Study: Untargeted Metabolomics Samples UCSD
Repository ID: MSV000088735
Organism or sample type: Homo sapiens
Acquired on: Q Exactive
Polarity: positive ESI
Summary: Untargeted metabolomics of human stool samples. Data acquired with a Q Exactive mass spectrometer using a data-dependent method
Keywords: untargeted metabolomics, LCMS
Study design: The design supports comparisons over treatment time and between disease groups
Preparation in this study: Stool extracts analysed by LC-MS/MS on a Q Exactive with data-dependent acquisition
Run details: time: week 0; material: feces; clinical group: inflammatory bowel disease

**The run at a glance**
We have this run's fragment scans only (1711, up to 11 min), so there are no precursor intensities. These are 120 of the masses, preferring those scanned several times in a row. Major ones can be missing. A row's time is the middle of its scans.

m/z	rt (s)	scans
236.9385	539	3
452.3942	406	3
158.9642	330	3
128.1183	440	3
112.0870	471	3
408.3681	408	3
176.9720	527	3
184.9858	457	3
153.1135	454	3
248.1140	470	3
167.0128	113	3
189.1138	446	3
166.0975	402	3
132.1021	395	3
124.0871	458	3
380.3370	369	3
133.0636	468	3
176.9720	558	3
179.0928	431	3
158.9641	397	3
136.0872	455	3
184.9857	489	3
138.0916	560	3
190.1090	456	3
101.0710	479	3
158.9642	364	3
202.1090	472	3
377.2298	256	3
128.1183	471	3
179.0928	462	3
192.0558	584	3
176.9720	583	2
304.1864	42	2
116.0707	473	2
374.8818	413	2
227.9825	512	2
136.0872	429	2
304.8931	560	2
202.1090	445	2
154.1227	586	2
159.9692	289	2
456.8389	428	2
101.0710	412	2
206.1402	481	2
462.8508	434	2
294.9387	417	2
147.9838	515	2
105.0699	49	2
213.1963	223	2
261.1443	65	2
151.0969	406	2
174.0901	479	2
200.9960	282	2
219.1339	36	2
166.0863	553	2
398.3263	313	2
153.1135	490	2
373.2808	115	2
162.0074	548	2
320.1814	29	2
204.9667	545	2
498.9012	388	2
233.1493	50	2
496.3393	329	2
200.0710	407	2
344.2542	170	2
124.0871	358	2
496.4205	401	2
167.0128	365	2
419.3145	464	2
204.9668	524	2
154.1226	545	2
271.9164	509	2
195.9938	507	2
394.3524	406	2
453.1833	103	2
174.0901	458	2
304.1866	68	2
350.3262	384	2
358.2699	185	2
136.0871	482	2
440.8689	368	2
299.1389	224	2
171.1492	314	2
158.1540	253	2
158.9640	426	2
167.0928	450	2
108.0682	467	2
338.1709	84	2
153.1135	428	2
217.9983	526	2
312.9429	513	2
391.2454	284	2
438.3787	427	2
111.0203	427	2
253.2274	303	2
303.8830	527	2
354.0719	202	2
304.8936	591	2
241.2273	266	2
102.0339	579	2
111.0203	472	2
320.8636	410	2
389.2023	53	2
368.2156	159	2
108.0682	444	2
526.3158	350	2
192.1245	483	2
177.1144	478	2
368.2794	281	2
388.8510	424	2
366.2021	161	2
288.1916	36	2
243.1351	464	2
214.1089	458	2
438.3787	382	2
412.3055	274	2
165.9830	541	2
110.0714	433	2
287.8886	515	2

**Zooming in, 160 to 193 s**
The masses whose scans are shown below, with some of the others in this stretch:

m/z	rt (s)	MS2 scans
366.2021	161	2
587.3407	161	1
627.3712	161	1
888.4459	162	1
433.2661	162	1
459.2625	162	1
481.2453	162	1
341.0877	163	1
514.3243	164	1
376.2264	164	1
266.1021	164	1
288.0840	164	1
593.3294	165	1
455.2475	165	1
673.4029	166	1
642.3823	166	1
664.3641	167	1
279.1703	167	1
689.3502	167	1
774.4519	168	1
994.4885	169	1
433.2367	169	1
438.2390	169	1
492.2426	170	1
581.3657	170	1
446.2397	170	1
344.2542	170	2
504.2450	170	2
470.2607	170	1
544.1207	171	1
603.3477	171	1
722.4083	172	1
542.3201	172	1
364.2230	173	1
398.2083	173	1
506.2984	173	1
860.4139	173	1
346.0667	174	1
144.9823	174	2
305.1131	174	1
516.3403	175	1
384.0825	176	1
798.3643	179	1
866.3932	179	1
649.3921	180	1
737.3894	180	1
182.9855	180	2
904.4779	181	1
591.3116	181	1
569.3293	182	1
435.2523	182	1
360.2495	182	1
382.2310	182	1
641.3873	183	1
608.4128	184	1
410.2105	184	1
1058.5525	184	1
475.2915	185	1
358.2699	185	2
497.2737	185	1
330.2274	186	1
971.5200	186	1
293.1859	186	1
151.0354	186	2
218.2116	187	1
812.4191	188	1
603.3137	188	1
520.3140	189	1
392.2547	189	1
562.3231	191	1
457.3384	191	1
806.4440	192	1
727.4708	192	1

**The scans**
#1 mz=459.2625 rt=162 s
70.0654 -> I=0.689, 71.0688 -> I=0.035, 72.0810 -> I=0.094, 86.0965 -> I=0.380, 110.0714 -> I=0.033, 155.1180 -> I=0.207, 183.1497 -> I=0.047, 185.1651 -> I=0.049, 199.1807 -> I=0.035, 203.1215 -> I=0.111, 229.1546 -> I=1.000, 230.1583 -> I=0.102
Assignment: Ion formula C21H39N4O5S+; adduct and structure open.
Peak formulas, by exact mass: 70.0654 C4H8N+ | 72.0810 C4H10N+ | 86.0965 C5H12N+ | 155.1180 C8H15N2O+ | 183.1497 C10H19N2O+ | 185.1651 C10H21N2O+ | 203.1215 C9H19N2OS+ | 229.1546 C11H21N2O3+

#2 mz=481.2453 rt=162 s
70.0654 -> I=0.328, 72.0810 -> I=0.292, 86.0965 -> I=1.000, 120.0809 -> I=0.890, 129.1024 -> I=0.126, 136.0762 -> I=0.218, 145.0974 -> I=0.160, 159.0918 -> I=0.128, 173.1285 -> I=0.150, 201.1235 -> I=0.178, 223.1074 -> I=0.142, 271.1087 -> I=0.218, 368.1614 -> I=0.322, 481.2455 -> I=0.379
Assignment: C21H38N4NaO5S+; most likely C21H38N4O5S as [M+Na]+. No structure assigned. This ion alone may not settle the call.
Peak formulas, by exact mass: 70.0654 C4H8N+ | 72.0810 C4H10N+ | 86.0965 C5H12N+ | 120.0809 C8H10N+ | 129.1024 C6H13N2O+ | 136.0762 C8H10NO+ | 145.0974 C6H13N2O2+ | 159.0918 C10H11N2+ | 173.1285 C8H17N2O2+ | 201.1235 C9H17N2O3+ | 223.1074 C11H15N2O3+ | 368.1614 C15H27N3NaO4S+ (loss of C6H11NO) | 481.2455 C21H38N4NaO5S+ (precursor)

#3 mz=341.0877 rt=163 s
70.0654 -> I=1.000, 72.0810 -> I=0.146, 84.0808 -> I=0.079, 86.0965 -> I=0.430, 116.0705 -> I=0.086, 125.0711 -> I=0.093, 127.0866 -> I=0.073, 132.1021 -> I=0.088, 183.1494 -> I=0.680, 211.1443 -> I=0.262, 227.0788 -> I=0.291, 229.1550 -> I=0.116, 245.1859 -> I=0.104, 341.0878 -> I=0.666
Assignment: Fragments with one fitting formula: 132.1021 C6H14NO2+, 127.0866 C6H11N2O+, 125.0711 C6H9N2O+, 116.0705 C5H10NO2+, 86.0965 C5H12N+, 84.0808 C5H10N+, 72.0810 C4H10N+, 70.0654 C4H8N+. Commonly read as 86.0965 (leucine or isoleucine immonium), 70.0654 (proline immonium), though other structures fit. No formula scored well. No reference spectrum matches.

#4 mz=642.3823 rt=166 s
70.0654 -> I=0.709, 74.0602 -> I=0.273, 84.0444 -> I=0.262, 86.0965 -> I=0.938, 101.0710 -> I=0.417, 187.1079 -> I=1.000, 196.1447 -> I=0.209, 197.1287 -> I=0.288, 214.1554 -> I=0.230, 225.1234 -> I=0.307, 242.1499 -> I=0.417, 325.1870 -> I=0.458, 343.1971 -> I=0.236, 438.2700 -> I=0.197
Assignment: C29H52N7O9+; most likely C29H51N7O9 as [M+H]+. No structure assigned. Likely class: Carboxylic acids and derivatives.
Peak formulas, by exact mass: 70.0654 C4H8N+ | 74.0602 C3H8NO+ | 84.0444 C4H6NO+ | 86.0965 C5H12N+ | 101.0710 C4H9N2O+ | 187.1079 C8H15N2O3+ | 196.1447 C10H18N3O+ | 197.1287 C10H17N2O2+ | 214.1554 C10H20N3O2+ | 225.1234 C11H17N2O3+ | 242.1499 C11H20N3O3+ | 325.1870 C15H25N4O4+ | 438.2700 C20H40NO9+

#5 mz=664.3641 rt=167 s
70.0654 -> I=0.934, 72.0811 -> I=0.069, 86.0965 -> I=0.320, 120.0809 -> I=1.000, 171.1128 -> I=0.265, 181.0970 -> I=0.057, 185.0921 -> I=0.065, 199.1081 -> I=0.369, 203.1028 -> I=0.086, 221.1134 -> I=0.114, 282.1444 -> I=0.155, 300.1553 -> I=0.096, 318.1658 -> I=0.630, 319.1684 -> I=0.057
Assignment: Elutes with scan 4, and together they fit one molecule, C29H51N7O9, as [M+H]+ there and [M+Na]+ here. That would make the ion C29H51N7NaO9+.
Peak formulas, by exact mass: 70.0654 C4H8N+ | 72.0811 C4H10N+ | 86.0965 C5H12N+ | 120.0809 C8H10N+ | 171.1128 C8H15N2O2+ | 181.0970 C9H13N2O2+ | 185.0921 C8H13N2O3+ | 199.1081 C9H15N2O3+ | 203.1028 C8H15N2O4+ | 221.1134 C8H17N2O5+

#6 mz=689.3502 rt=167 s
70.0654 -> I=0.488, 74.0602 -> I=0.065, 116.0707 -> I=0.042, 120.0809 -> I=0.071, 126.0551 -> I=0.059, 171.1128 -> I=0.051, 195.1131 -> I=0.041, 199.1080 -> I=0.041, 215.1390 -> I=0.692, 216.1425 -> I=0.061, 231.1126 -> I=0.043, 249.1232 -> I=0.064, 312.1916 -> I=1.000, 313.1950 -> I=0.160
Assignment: C33H49N6O10+; most likely C33H48N6O10 as [M+H]+. No structure assigned. Likely class: Polypeptides.
Peak formulas, by exact mass: 70.0654 C4H8N+ | 74.0602 C3H8NO+ | 116.0707 C5H10NO2+ | 120.0809 C8H10N+ | 126.0551 C6H8NO2+ | 171.1128 C8H15N2O2+ | 195.1131 C10H15N2O2+ | 199.1080 C9H15N2O3+ | 215.1390 C10H19N2O3+ | 231.1126 C13H15N2O2+ | 249.1232 C13H17N2O3+ | 312.1916 C15H26N3O4+
Structure candidates for C33H48N6O10 [M+H]+, most likely first: CC(C)C(NC(=O)C1CCCN1C(=O)C1CCCN1C(=O)C(NC(=O)C(Cc1ccccc1)NC(=O)C(N)CCC(=O)O)C(C)O)C(=O)O (in silico) 0.21 | other 0.79

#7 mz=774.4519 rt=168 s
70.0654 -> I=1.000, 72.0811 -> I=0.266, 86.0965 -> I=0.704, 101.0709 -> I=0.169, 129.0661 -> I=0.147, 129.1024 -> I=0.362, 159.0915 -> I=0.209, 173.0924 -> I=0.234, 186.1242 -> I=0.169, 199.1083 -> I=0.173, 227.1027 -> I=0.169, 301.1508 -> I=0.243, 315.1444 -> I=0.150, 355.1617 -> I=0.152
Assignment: Fragments with one fitting formula: 173.0924 C7H13N2O3+, 159.0915 C10H11N2+, 129.1024 C6H13N2O+, 129.0661 C5H9N2O2+, 101.0709 C4H9N2O+, 86.0965 C5H12N+, 72.0811 C4H10N+, 70.0654 C4H8N+. Commonly read as 159.0915 (tryptophan immonium), 70.0654 (proline immonium), though other structures fit. No formula scored well. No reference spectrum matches.

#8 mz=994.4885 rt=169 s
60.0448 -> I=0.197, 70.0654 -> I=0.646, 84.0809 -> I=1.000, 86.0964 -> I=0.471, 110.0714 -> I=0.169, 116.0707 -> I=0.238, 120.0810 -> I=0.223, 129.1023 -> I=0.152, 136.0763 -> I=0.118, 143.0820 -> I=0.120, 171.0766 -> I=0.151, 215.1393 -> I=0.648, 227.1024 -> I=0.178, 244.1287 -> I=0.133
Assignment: Fragments with one fitting formula: 171.0766 C7H11N2O3+, 143.0820 C6H11N2O2+, 129.1023 C6H13N2O+, 120.0810 C8H10N+, 116.0707 C5H10NO2+, 110.0714 C5H8N3+, 86.0964 C5H12N+, 84.0809 C5H10N+, 70.0654 C4H8N+, 60.0448 C2H6NO+. Commonly read as 120.0810 (phenylalanine immonium), 110.0714 (histidine immonium), 86.0964 (leucine or isoleucine immonium), though other structures fit. No formula scored well. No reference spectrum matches.

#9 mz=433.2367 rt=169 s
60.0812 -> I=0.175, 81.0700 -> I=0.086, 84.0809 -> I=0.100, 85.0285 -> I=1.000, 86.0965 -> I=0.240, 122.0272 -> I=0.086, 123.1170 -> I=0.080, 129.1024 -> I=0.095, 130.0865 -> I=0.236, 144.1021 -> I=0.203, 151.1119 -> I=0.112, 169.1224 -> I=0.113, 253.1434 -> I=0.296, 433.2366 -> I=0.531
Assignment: C20H37N2O6S+; most likely C20H36N2O6S as [M+H]+. No structure assigned.
Peak formulas, by exact mass: 60.0812 C3H10N+ | 81.0700 C6H9+ | 84.0809 C5H10N+ | 85.0285 C4H5O2+ | 86.0965 C5H12N+ | 122.0272 C3H8NO2S+ | 123.1170 C9H15+ | 129.1024 C6H13N2O+ | 130.0865 C6H12NO2+ | 144.1021 C7H14NO2+ | 151.1119 C10H15O+ | 169.1224 C10H17O2+ | 253.1434 C14H21O4+ (loss of C6H16N2O2S) | 433.2366 C20H37N2O6S+ (precursor)
Structure candidates for C20H36N2O6S [M+H]+, most likely first: CCCCCC=CC(CC(=O)OC(CC(=O)[O-])C[N+](C)(C)C)SCC(N)C(=O)O (in silico) 0.14 | CCCCCC=CC(CC(=O)OC(CCC(=O)[O-])[N+](C)(C)C)SCC(N)C(=O)O (in silico) 0.03 | other 0.83

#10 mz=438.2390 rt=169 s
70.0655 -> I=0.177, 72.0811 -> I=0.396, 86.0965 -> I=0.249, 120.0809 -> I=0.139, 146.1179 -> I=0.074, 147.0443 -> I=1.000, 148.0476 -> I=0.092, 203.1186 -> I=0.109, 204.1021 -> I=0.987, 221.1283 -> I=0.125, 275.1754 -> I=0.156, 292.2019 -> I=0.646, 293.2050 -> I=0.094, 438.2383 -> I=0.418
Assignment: [M+H]+ of C25H31N3O4. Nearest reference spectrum Dicoumaroyl Spermidine, O=C(C=Cc1ccc(O)cc1)NCCCCNCCCNC(=O)C=Cc1ccc(O)cc1; the fit is partial, so an isomer is as likely. Compound class: Benzenoids / Benzene and substituted derivatives.
Peak formulas, by exact mass: 72.0811 C4H10N+ | 147.0443 C9H7O2+ | 203.1186 C12H15N2O+ | 204.1021 C12H14NO2+ | 221.1283 C12H17N2O2+ | 275.1754 C16H23N2O2+ (loss of C9H9NO2) | 292.2019 C16H26N3O2+ (loss of C9H6O2) | 438.2383 C25H32N3O4+ (precursor)

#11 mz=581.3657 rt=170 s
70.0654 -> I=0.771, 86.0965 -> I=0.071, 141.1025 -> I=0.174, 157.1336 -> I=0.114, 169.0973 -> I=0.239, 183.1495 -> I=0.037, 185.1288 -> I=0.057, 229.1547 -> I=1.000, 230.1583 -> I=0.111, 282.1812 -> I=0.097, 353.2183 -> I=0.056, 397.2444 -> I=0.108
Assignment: C28H49N6O7+; most likely C28H48N6O7 as [M+H]+. No structure assigned. Likely class: Polypeptides.
Peak formulas, by exact mass: 70.0654 C4H8N+ | 86.0965 C5H12N+ | 141.1025 C7H13N2O+ | 157.1336 C8H17N2O+ | 169.0973 C8H13N2O2+ | 185.1288 C9H17N2O2+ | 229.1547 C11H21N2O3+ | 282.1812 C14H24N3O3+ | 353.2183 C17H29N4O4+ | 397.2444 C19H33N4O5+ (loss of C9H16N2O2)

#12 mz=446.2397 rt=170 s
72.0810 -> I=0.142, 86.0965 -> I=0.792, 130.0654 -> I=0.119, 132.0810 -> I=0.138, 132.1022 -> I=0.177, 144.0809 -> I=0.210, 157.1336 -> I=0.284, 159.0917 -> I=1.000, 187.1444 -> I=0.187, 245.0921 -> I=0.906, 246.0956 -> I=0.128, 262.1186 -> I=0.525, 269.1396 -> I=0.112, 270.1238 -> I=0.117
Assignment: C22H32N5O5+; most likely C22H31N5O5 as [M+H]+. No structure assigned. Likely class: Polypeptides.
Peak formulas, by exact mass: 72.0810 C4H10N+ | 86.0965 C5H12N+ | 130.0654 C9H8N+ | 132.0810 C9H10N+ | 132.1022 C6H14NO2+ | 144.0809 C10H10N+ | 157.1336 C8H17N2O+ | 159.0917 C10H11N2+ | 187.1444 C9H19N2O2+ | 245.0921 C13H13N2O3+ | 262.1186 C13H16N3O3+ (loss of C9H16N2O2) | 269.1396 C15H17N4O+ (loss of C7H15NO4) | 270.1238 C15H16N3O2+ (loss of C7H16N2O3)
Structure candidates for C22H31N5O5 [M+H]+, most likely first: CC(C)CC(NC(=O)C(C)N)C(=O)NC(Cc1c[nH]c2ccccc12)C(=O)NCC(=O)O (in silico) 0.07 | CCC(C)C(NC(=O)C(C)N)C(=O)NC(Cc1c[nH]c2ccccc12)C(=O)NCC(=O)O (in silico) 0.03 | other 0.90

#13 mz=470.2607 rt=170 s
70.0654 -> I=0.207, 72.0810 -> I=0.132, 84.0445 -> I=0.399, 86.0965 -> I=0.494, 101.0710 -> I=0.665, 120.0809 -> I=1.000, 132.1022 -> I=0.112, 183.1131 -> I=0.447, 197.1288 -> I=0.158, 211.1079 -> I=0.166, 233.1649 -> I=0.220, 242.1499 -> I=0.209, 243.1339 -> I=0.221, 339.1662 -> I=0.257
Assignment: C21H36N5O7+; most likely C21H35N5O7 as [M+H]+. No structure assigned.
Peak formulas, by exact mass: 70.0654 C4H8N+ | 72.0810 C4H10N+ | 84.0445 C4H6NO+ | 86.0965 C5H12N+ | 101.0710 C4H9N2O+ | 120.0809 C8H10N+ | 132.1022 C6H14NO2+ | 183.1131 C9H15N2O2+ | 197.1288 C10H17N2O2+ | 211.1079 C10H15N2O3+ | 233.1649 C14H21N2O+ | 242.1499 C11H20N3O3+ | 243.1339 C11H19N2O4+ | 339.1662 C15H23N4O5+ (loss of C6H13NO2)

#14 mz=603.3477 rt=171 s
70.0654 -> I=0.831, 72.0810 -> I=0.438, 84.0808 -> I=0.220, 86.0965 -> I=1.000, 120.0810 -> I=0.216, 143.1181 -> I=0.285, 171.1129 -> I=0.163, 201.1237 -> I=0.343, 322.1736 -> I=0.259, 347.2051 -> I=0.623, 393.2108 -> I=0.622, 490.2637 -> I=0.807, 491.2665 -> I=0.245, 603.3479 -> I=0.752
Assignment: Elutes with scan 11, and together they fit one molecule, C28H48N6O7, as [M+H]+ there and [M+Na]+ here. So this ion is probably C28H48N6NaO7+.
Peak formulas, by exact mass: 70.0654 C4H8N+ | 72.0810 C4H10N+ | 84.0808 C5H10N+ | 86.0965 C5H12N+ | 120.0810 C8H10N+ | 143.1181 C7H15N2O+ | 171.1129 C8H15N2O2+ | 201.1237 C9H17N2O3+ | 322.1736 C14H25N3NaO4+ | 393.2108 C17H30N4NaO5+ | 490.2637 C22H37N5NaO6+ (loss of C6H11NO) | 603.3479 C28H48N6NaO7+ (precursor)

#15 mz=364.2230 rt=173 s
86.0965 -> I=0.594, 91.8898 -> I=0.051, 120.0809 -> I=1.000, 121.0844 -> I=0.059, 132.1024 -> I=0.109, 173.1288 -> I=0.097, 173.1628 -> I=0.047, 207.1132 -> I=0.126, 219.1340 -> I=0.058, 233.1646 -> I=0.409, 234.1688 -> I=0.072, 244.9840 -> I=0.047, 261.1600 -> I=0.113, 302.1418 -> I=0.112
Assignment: C19H30N3O4+; most likely C19H29N3O4 as [M+H]+. No structure assigned.
Peak formulas, by exact mass: 86.0965 C5H12N+ | 120.0809 C8H10N+ | 132.1024 C6H14NO2+ | 173.1288 C8H17N2O2+ (loss of C11H13NO2) | 207.1132 C11H15N2O2+ (loss of C8H15NO2) | 219.1340 C9H19N2O4+ (loss of C10H11N) | 233.1646 C14H21N2O+ (loss of C5H9NO3) | 261.1600 C15H21N2O2+ (loss of C4H9NO2)

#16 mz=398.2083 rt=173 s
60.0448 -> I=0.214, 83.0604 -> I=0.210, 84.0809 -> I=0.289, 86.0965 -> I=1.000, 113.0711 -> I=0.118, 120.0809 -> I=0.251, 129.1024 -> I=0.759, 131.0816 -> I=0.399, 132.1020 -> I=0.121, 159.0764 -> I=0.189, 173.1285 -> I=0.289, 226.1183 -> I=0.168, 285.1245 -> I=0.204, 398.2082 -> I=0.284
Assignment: Tentatively Met-Leu-Leu, CSCCC(N)C(=O)NC(CC(C)C)C(=O)NC(CC(C)C)C(=O)O or a related isomer (C17H33N3O4S, [M+Na]+). This ion alone may not settle the call.
Peak formulas, by exact mass: 60.0448 C2H6NO+ | 83.0604 C4H7N2+ | 84.0809 C5H10N+ | 86.0965 C5H12N+ | 113.0711 C5H9N2O+ | 120.0809 C8H10N+ | 129.1024 C6H13N2O+ | 131.0816 C5H11N2O2+ | 132.1020 C6H14NO2+ | 159.0764 C6H11N2O3+ | 173.1285 C8H17N2O2+ | 226.1183 C10H16N3O3+ | 285.1245 C11H22N2NaO3S+ (loss of C6H11NO) | 398.2082 C17H33N3NaO4S+ (precursor)

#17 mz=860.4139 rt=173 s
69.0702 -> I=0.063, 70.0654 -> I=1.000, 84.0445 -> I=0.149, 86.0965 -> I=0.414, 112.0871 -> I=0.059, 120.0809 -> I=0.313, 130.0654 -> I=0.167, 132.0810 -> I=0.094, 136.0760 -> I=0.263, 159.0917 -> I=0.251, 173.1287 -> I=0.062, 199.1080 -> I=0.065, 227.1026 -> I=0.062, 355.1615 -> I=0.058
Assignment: Fragments with one fitting formula: 173.1287 C8H17N2O2+, 159.0917 C10H11N2+, 136.0760 C8H10NO+, 132.0810 C9H10N+, 130.0654 C9H8N+, 120.0809 C8H10N+, 112.0871 C5H10N3+, 86.0965 C5H12N+, 84.0445 C4H6NO+, 70.0654 C4H8N+, 69.0702 C5H9+. Commonly read as 159.0917 (tryptophan immonium), 136.0760 (tyrosine immonium), 130.0654 (indole methylene), though other structures fit. No formula scored well. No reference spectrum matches.

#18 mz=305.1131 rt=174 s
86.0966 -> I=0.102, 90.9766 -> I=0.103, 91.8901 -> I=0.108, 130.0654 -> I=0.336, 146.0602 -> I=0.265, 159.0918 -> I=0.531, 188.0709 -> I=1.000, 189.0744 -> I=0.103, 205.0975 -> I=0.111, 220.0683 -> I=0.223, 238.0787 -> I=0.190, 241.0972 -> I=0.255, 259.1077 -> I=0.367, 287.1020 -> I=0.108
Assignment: Formula C15H16N2O5, ion [M+H]+. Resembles 2-(3-carboxypropanoylamino)-3-indol-3-ylpropanoic acid (O=C(O)CCC(O)=NC(Cc1c[nH]c2ccccc12)C(=O)O) but not peak for peak; possibly an isomer. (Organic acids and derivatives / Carboxylic acids and derivatives).
Peak formulas, by exact mass: 130.0654 C9H8N+ (loss of C6H9NO5) | 146.0602 C9H8NO+ (loss of C6H9NO4) | 159.0918 C10H11N2+ (loss of C5H6O5) | 188.0709 C11H10NO2+ (loss of C4H7NO3) | 205.0975 C11H13N2O2+ (loss of C4H4O3) | 241.0972 C14H13N2O2+ (loss of CH2O2 + H2O) | 259.1077 C14H15N2O3+ (loss of CH2O2) | 287.1020 C15H15N2O4+ (loss of H2O)

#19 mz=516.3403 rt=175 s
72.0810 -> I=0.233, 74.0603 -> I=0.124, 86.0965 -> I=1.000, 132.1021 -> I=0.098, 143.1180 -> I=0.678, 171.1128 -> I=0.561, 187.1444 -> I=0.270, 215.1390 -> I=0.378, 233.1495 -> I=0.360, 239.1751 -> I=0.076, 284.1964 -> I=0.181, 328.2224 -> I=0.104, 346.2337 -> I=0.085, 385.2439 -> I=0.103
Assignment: C24H46N5O7+; most likely C24H45N5O7 as [M+H]+. No structure assigned. Likely class: Carboxylic acids and derivatives.
Peak formulas, by exact mass: 72.0810 C4H10N+ | 74.0603 C3H8NO+ | 86.0965 C5H12N+ | 132.1021 C6H14NO2+ | 143.1180 C7H15N2O+ | 171.1128 C8H15N2O2+ | 187.1444 C9H19N2O2+ | 215.1390 C10H19N2O3+ | 233.1495 C10H21N2O4+ | 239.1751 C13H23N2O2+ | 284.1964 C14H26N3O3+ | 328.2224 C16H30N3O4+ (loss of C8H16N2O3) | 346.2337 C16H32N3O5+ (loss of C8H14N2O2) | 385.2439 C18H33N4O5+ (loss of C6H13NO2)

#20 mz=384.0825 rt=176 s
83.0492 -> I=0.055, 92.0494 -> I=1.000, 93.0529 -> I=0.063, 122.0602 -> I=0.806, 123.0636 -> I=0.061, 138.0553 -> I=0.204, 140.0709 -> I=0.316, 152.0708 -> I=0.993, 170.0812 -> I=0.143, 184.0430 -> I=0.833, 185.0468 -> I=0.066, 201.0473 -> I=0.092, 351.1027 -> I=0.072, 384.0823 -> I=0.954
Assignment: C16H16F2N3O4S+; most likely C16H15F2N3O4S as [M+H]+. No structure assigned. Likely class: Benzimidazoles.
Peak formulas, by exact mass: 83.0492 C5H7O+ | 92.0494 C6H6N+ | 122.0602 C7H8NO+ | 152.0708 C8H10NO2+ | 384.0823 C16H16F2N3O4S+ (precursor)
Structure candidates for C16H15F2N3O4S [M+H]+, most likely first: COc1ccnc(CSn2cnc3c2CCC2=C3OC(F)(F)O2)c1OC 0.16 | COc1ccnc(CSc2nc3cc(OC(F)F)c(O)cc3[nH]2)c1OC (in silico) 0.09 | Pantoprazole, COc1ccnc(CS(=O)c2nc3cc(OC(F)F)ccc3[nH]2)c1OC 0.04 | other 0.71

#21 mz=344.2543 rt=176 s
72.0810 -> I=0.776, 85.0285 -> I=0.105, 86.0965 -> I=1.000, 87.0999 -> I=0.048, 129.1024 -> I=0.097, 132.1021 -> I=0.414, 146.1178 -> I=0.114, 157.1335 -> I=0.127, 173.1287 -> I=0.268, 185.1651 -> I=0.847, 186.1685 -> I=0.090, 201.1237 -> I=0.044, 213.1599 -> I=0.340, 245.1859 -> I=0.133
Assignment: C17H34N3O4+; most likely C17H33N3O4 as [M+H]+. No structure assigned. Likely class: Polypeptides.
Peak formulas, by exact mass: 72.0810 C4H10N+ | 85.0285 C4H5O2+ | 86.0965 C5H12N+ | 129.1024 C6H13N2O+ | 132.1021 C6H14NO2+ | 146.1178 C7H16NO2+ (loss of C10H18N2O2) | 157.1335 C8H17N2O+ (loss of C9H17NO3) | 173.1287 C8H17N2O2+ (loss of C9H17NO2) | 185.1651 C10H21N2O+ (loss of C7H13NO3) | 201.1237 C9H17N2O3+ (loss of C8H17NO) | 213.1599 C11H21N2O2+ (loss of C6H13NO2) | 245.1859 C12H25N2O3+ (loss of C5H9NO)
Structure candidates for C17H33N3O4 [M+H]+, most likely first: Val-Ile-Ile, CCC(C)C(NC(=O)C(NC(=O)C(N)C(C)C)C(C)CC)C(=O)O 0.06 | Val-Ile-Leu, CCC(C)C(NC(=O)C(N)C(C)C)C(=O)NC(CC(C)C)C(=O)O 0.04 | Val-Leu-Ile, CCC(C)C(NC(=O)C(CC(C)C)NC(=O)C(N)C(C)C)C(=O)O 0.03 | other 0.87

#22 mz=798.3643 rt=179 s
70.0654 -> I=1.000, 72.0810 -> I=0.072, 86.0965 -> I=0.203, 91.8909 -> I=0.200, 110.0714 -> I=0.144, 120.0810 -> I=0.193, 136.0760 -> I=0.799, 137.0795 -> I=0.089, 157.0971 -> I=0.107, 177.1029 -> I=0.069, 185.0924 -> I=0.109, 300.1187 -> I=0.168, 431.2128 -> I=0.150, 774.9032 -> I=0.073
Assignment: Fragments with one fitting formula: 157.0971 C7H13N2O2+, 136.0760 C8H10NO+, 120.0810 C8H10N+, 110.0714 C5H8N3+, 86.0965 C5H12N+, 72.0810 C4H10N+, 70.0654 C4H8N+. Commonly read as 136.0760 (tyrosine immonium), 120.0810 (phenylalanine immonium), 86.0965 (leucine or isoleucine immonium), though other structures fit. No formula scored well. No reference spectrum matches.

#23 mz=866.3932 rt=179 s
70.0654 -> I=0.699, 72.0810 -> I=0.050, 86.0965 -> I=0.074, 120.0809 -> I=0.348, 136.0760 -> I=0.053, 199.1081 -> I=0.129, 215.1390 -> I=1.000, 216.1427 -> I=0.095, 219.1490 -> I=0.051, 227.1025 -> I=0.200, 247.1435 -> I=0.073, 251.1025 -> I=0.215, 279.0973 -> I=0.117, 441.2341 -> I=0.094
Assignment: Fragments with one fitting formula: 136.0760 C8H10NO+, 120.0809 C8H10N+, 86.0965 C5H12N+, 72.0810 C4H10N+, 70.0654 C4H8N+. Commonly read as 120.0809 (phenylalanine immonium), 70.0654 (proline immonium), though other structures fit. No formula scored well. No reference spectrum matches.

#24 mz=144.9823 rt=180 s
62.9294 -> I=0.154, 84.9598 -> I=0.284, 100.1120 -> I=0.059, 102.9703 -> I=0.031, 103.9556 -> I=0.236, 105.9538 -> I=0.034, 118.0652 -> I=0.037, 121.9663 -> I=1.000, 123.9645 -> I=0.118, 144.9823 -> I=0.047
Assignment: Likely inorganic or metal-containing ion.

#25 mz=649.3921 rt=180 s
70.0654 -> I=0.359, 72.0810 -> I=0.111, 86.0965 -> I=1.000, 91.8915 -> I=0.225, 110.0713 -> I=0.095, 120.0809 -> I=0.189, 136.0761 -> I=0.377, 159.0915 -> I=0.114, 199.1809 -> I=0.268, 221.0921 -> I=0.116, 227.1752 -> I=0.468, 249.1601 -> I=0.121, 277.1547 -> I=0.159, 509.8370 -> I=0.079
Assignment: Fragments with one fitting formula: 159.0915 C10H11N2+, 136.0761 C8H10NO+, 120.0809 C8H10N+, 110.0713 C5H8N3+, 86.0965 C5H12N+, 72.0810 C4H10N+, 70.0654 C4H8N+. Commonly read as 136.0761 (tyrosine immonium), 120.0809 (phenylalanine immonium), 86.0965 (leucine or isoleucine immonium), though other structures fit. Tentative formulas, best first: C32H53N6O8+ 0.09. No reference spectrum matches.

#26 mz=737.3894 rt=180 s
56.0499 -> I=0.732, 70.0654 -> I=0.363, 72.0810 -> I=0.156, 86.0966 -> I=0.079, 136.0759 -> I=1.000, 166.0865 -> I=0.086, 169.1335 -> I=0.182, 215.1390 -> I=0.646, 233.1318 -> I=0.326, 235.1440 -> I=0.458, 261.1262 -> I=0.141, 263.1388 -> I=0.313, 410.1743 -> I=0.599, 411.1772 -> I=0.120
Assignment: Fragments with one fitting formula: 169.1335 C9H17N2O+, 166.0865 C9H12NO2+, 136.0759 C8H10NO+, 86.0966 C5H12N+, 72.0810 C4H10N+, 70.0654 C4H8N+, 56.0499 C3H6N+. Commonly read as 136.0759 (tyrosine immonium), 70.0654 (proline immonium), though other structures fit. No formula scored well. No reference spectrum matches.

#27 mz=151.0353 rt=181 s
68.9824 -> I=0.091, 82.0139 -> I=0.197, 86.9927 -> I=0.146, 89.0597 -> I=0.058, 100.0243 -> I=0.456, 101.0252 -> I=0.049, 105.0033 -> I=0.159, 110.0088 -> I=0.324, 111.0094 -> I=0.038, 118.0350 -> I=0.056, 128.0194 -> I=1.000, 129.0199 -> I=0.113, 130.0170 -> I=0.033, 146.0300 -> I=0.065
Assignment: Likely magnesium adduct ion: MgC5H7N2O2+.

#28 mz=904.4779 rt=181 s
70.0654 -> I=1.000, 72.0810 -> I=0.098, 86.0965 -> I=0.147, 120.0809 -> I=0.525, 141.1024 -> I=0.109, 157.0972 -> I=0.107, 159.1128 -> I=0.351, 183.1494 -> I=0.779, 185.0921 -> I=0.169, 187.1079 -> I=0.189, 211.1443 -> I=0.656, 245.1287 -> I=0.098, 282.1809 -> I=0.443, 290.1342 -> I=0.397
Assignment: Fragments with one fitting formula: 159.1128 C7H15N2O2+, 157.0972 C7H13N2O2+, 141.1024 C7H13N2O+, 120.0809 C8H10N+, 86.0965 C5H12N+, 72.0810 C4H10N+, 70.0654 C4H8N+. Commonly read as 120.0809 (phenylalanine immonium), 70.0654 (proline immonium), though other structures fit. No formula scored well. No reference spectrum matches.

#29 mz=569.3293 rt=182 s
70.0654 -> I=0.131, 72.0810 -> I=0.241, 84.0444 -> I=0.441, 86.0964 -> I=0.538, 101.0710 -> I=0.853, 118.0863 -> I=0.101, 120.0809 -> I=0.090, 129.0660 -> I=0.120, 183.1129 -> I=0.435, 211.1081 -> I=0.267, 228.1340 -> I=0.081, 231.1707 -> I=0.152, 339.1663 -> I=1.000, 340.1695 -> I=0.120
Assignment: C26H45N6O8+; most likely C26H44N6O8 as [M+H]+. No structure assigned.
Peak formulas, by exact mass: 70.0654 C4H8N+ | 72.0810 C4H10N+ | 84.0444 C4H6NO+ | 86.0964 C5H12N+ | 101.0710 C4H9N2O+ | 118.0863 C5H12NO2+ | 120.0809 C8H10N+ | 129.0660 C5H9N2O2+ | 183.1129 C9H15N2O2+ | 211.1081 C10H15N2O3+ | 228.1340 C10H18N3O3+ | 231.1707 C11H23N2O3+ | 339.1663 C15H23N4O5+
Structure candidates for C26H44N6O8 [M+H]+, most likely first: CCC(C)C(NC(=O)C(CCC(N)=O)NC(=O)C(NC(=O)C1CCC(=O)N1)C(C)C)C(=O)NC(C(=O)O)C(C)C (in silico) 0.06 | CC(C)CC(NC(=O)C(CCC(N)=O)NC(=O)C(NC(=O)C1CCC(=O)N1)C(C)C)C(=O)NC(C(=O)O)C(C)C (in silico) 0.05 | other 0.89

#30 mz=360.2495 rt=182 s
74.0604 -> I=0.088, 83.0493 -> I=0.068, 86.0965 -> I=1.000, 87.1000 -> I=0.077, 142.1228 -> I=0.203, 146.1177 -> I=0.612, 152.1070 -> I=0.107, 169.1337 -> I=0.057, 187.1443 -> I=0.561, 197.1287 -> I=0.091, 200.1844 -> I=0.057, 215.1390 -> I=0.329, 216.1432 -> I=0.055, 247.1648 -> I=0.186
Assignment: C17H34N3O5+; most likely C17H33N3O5 as [M+H]+. No structure assigned. Likely class: Polypeptides.
Peak formulas, by exact mass: 74.0604 C3H8NO+ | 83.0493 C5H7O+ | 86.0965 C5H12N+ | 142.1228 C8H16NO+ | 146.1177 C7H16NO2+ | 152.1070 C9H14NO+ | 169.1337 C9H17N2O+ (loss of C8H17NO4) | 187.1443 C9H19N2O2+ (loss of C8H15NO3) | 197.1287 C10H17N2O2+ (loss of C7H17NO3) | 215.1390 C10H19N2O3+ (loss of C7H15NO2) | 247.1648 C11H23N2O4+ (loss of C6H11NO)

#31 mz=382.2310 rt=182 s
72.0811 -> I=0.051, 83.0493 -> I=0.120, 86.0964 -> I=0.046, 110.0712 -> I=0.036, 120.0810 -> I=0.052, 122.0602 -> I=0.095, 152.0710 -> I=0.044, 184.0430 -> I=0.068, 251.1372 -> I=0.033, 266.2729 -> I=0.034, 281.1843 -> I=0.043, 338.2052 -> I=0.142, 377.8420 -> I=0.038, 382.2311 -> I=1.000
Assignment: Appears at about the same time as scan 30, and together they fit one molecule, C17H33N3O5, as [M+H]+ there and [M+Na]+ here. So this ion is probably C17H33N3NaO5+.
Peak formulas, by exact mass: 72.0811 C4H10N+ | 83.0493 C5H7O+ | 86.0964 C5H12N+ | 110.0712 C5H8N3+ | 120.0810 C8H10N+ | 122.0602 C7H8NO+ | 152.0710 C8H10NO2+ | 251.1372 C11H20N2NaO3+ (loss of C6H13NO2) | 281.1843 C13H26N2NaO3+ (loss of C4H7NO2) | 338.2052 C15H29N3NaO4+ (loss of C2H4O) | 382.2311 C17H33N3NaO5+ (precursor)

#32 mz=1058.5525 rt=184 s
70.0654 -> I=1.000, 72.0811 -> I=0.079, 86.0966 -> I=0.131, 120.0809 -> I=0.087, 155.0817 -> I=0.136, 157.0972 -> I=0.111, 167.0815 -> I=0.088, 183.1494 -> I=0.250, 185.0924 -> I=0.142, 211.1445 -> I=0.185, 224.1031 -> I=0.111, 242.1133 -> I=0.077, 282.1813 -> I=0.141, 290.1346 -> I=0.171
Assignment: Fragments with one fitting formula: 167.0815 C8H11N2O2+, 157.0972 C7H13N2O2+, 155.0817 C7H11N2O2+, 120.0809 C8H10N+, 86.0966 C5H12N+, 72.0811 C4H10N+, 70.0654 C4H8N+. Commonly read as 70.0654 (proline immonium), though other structures fit. No formula scored well. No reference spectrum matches.

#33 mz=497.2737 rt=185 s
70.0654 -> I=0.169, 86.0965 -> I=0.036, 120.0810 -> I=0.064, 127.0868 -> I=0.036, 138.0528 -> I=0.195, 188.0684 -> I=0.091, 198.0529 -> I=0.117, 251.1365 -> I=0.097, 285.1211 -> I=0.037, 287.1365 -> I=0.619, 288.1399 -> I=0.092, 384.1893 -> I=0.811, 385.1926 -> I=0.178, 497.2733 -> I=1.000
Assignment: C25H38N4NaO5+; most likely C25H38N4O5 as [M+Na]+. No structure assigned.
Peak formulas, by exact mass: 70.0654 C4H8N+ | 86.0965 C5H12N+ | 120.0810 C8H10N+ | 127.0868 C6H11N2O+ | 138.0528 C5H9NNaO2+ | 188.0684 C9H11NNaO2+ | 198.0529 C10H9NNaO2+ | 251.1365 C11H20N2NaO3+ | 285.1211 C14H18N2NaO3+ | 287.1365 C14H20N2NaO3+ | 384.1893 C19H27N3NaO4+ (loss of C6H11NO) | 497.2733 C25H38N4NaO5+ (precursor)
Structure candidates for C25H38N4O5 [M+Na]+, most likely first: CCC(C)C(NC(=O)C1CCCN1C(=O)C(Cc1ccccc1)NC(=O)C(N)C(C)C)C(=O)O (in silico) 0.07 | CC(C)CC(NC(=O)C1CCCN1C(=O)C(Cc1ccccc1)NC(=O)C(N)C(C)C)C(=O)O (in silico) 0.06 | other 0.87

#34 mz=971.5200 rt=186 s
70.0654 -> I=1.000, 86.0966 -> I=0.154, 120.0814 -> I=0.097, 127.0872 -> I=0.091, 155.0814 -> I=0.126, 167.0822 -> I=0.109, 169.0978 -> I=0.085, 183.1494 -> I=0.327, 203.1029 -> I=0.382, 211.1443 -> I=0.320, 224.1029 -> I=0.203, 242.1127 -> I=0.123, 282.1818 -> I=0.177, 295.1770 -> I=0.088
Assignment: Fragments with one fitting formula: 155.0814 C7H11N2O2+, 86.0966 C5H12N+, 70.0654 C4H8N+. Commonly read as 86.0966 (leucine or isoleucine immonium), 70.0654 (proline immonium), though other structures fit. No formula scored well. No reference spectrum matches.

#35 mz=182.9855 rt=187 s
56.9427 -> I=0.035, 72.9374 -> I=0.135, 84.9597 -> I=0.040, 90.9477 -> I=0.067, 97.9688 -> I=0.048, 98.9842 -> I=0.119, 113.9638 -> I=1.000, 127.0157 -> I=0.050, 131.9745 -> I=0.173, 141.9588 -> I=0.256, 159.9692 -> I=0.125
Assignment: Likely inorganic or metal-containing ion.

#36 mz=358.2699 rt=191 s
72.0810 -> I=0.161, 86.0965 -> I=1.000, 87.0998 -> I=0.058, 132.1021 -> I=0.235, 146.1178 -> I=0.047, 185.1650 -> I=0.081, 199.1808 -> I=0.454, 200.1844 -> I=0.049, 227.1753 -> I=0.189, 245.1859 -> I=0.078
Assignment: C18H36N3O4+; most likely C18H35N3O4 as [M+H]+. No structure assigned.
Peak formulas, by exact mass: 72.0810 C4H10N+ | 86.0965 C5H12N+ | 132.1021 C6H14NO2+ | 146.1178 C7H16NO2+ | 185.1650 C10H21N2O+ (loss of C8H15NO3) | 199.1808 C11H23N2O+ (loss of C7H13NO3) | 227.1753 C12H23N2O2+ (loss of C6H13NO2) | 245.1859 C12H25N2O3+ (loss of C6H11NO)
Structure candidates for C18H35N3O4 [M+H]+, most likely first: Leu-leu-leu, CC(C)CC(N)C(=O)NC(CC(C)C)C(=O)NC(CC(C)C)C(=O)O 0.15 | Ile-Ile-Ile, CCC(C)C(N)C(=O)NC(C(=O)NC(C(=O)O)C(C)CC)C(C)CC 0.04 | other 0.81

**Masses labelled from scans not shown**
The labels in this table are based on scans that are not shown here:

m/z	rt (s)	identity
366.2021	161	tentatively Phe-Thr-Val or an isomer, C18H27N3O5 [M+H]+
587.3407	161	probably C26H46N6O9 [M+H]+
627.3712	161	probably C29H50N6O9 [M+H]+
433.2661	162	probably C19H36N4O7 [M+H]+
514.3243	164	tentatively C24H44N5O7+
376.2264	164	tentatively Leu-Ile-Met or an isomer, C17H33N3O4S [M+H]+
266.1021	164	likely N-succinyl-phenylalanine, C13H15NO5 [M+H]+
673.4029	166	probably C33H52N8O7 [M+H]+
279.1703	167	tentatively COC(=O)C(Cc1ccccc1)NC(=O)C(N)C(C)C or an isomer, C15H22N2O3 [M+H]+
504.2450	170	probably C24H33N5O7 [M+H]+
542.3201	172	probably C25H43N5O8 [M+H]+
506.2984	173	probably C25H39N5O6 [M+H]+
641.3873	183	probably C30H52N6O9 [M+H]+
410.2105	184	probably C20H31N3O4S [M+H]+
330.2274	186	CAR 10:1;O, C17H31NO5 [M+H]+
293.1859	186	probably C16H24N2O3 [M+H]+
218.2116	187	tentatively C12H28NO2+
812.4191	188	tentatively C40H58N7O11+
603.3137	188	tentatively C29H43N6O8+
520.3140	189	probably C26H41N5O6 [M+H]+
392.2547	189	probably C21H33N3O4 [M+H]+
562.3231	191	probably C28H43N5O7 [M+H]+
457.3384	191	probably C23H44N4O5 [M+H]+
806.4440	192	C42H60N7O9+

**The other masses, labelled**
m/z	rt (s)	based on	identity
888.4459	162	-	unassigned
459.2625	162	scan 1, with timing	probably [M+H]+ of the molecule that gives 481.2453 (C21H38N4O5S)
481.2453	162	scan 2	probably C21H38N4O5S [M+Na]+
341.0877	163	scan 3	unassigned
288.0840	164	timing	probably [M+Na]+ of the molecule that gives 266.1021 (likely N-succinyl-phenylalanine)
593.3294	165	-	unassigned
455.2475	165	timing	probably [M+Na]+ of the molecule that gives 433.2661 (C19H36N4O7)
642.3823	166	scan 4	probably C29H51N7O9 [M+H]+
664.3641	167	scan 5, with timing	probably [M+Na]+ of the molecule that gives 642.3823 (C29H51N7O9)
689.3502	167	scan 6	probably C33H48N6O10 [M+H]+
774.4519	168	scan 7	unassigned
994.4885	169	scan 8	unassigned
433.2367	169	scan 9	probably C20H36N2O6S [M+H]+
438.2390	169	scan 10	tentatively Dicoumaroyl Spermidine or an isomer, C25H31N3O4 [M+H]+
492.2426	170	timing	probably [M+Na]+ of the molecule that gives 470.2607 (C21H35N5O7)
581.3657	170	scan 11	probably C28H48N6O7 [M+H]+
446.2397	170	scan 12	probably C22H31N5O5 [M+H]+
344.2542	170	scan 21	probably C17H33N3O4 [M+H]+
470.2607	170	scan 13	probably C21H35N5O7 [M+H]+
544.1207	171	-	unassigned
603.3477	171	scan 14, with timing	probably [M+Na]+ of the molecule that gives 581.3657 (C28H48N6O7)
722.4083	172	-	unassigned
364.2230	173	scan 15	probably C19H29N3O4 [M+H]+
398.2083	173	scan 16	tentatively Met-Leu-Leu or an isomer, C17H33N3O4S [M+Na]+
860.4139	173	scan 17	unassigned
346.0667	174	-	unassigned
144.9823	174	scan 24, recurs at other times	probably an inorganic or metal-containing ion (perhaps background, or a peak's tail)
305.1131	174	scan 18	tentatively 2-(3-carboxypropanoylamino)-3-indol-3-ylpropanoic acid or an isomer, C15H16N2O5 [M+H]+
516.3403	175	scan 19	probably C24H45N5O7 [M+H]+
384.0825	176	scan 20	probably C16H15F2N3O4S [M+H]+
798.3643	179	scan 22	unassigned
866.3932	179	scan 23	unassigned
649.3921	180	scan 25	unassigned
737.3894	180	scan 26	unassigned
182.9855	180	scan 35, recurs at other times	probably an inorganic or metal-containing ion (perhaps background, or a peak's tail)
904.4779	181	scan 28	unassigned
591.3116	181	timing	probably [M+Na]+ of the molecule that gives 569.3293 (C26H44N6O8)
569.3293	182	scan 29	probably C26H44N6O8 [M+H]+
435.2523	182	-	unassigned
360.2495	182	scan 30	probably C17H33N3O5 [M+H]+
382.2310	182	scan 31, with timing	probably [M+Na]+ of the molecule that gives 360.2495 (C17H33N3O5)
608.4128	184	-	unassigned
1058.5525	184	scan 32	unassigned
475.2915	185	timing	probably [M+H]+ of the molecule that gives 497.2737 (C25H38N4O5)
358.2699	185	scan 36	probably C18H35N3O4 [M+H]+
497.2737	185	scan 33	probably C25H38N4O5 [M+Na]+
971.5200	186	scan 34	unassigned
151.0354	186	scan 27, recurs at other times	probably a magnesium adduct ion (perhaps background, or a peak's tail)
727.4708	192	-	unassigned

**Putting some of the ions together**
- At 162 s, 2 masses probably come from one molecule, C19H36N4O7: 433.2661 [M+H]+ and 455.2475 [M+Na]+.
- At 162 s, 2 masses probably come from one molecule, C21H38N4O5S: 481.2453 [M+Na]+ and 459.2625 [M+H]+.
- At 164 s, 2 masses probably come from one molecule, likely N-succinyl-phenylalanine (C13H15NO5): 266.1021 [M+H]+ and 288.0840 [M+Na]+.
- At 166 s, 2 masses probably come from one molecule, C29H51N7O9: 642.3823 [M+H]+ and 664.3641 [M+Na]+.
- At 170 s, 2 masses probably come from one molecule, C28H48N6O7: 581.3657 [M+H]+ and 603.3477 [M+Na]+.
- At 170 s, 2 masses probably come from one molecule, C21H35N5O7: 470.2607 [M+H]+ and 492.2426 [M+Na]+.
- At 182 s, 2 masses probably come from one molecule, C26H44N6O8: 569.3293 [M+H]+ and 591.3116 [M+Na]+.
- At 182 s, 2 masses probably come from one molecule, C17H33N3O5: 360.2495 [M+H]+ and 382.2310 [M+Na]+.
- At 185 s, 2 masses probably come from one molecule, C25H38N4O5: 497.2737 [M+Na]+ and 475.2915 [M+H]+.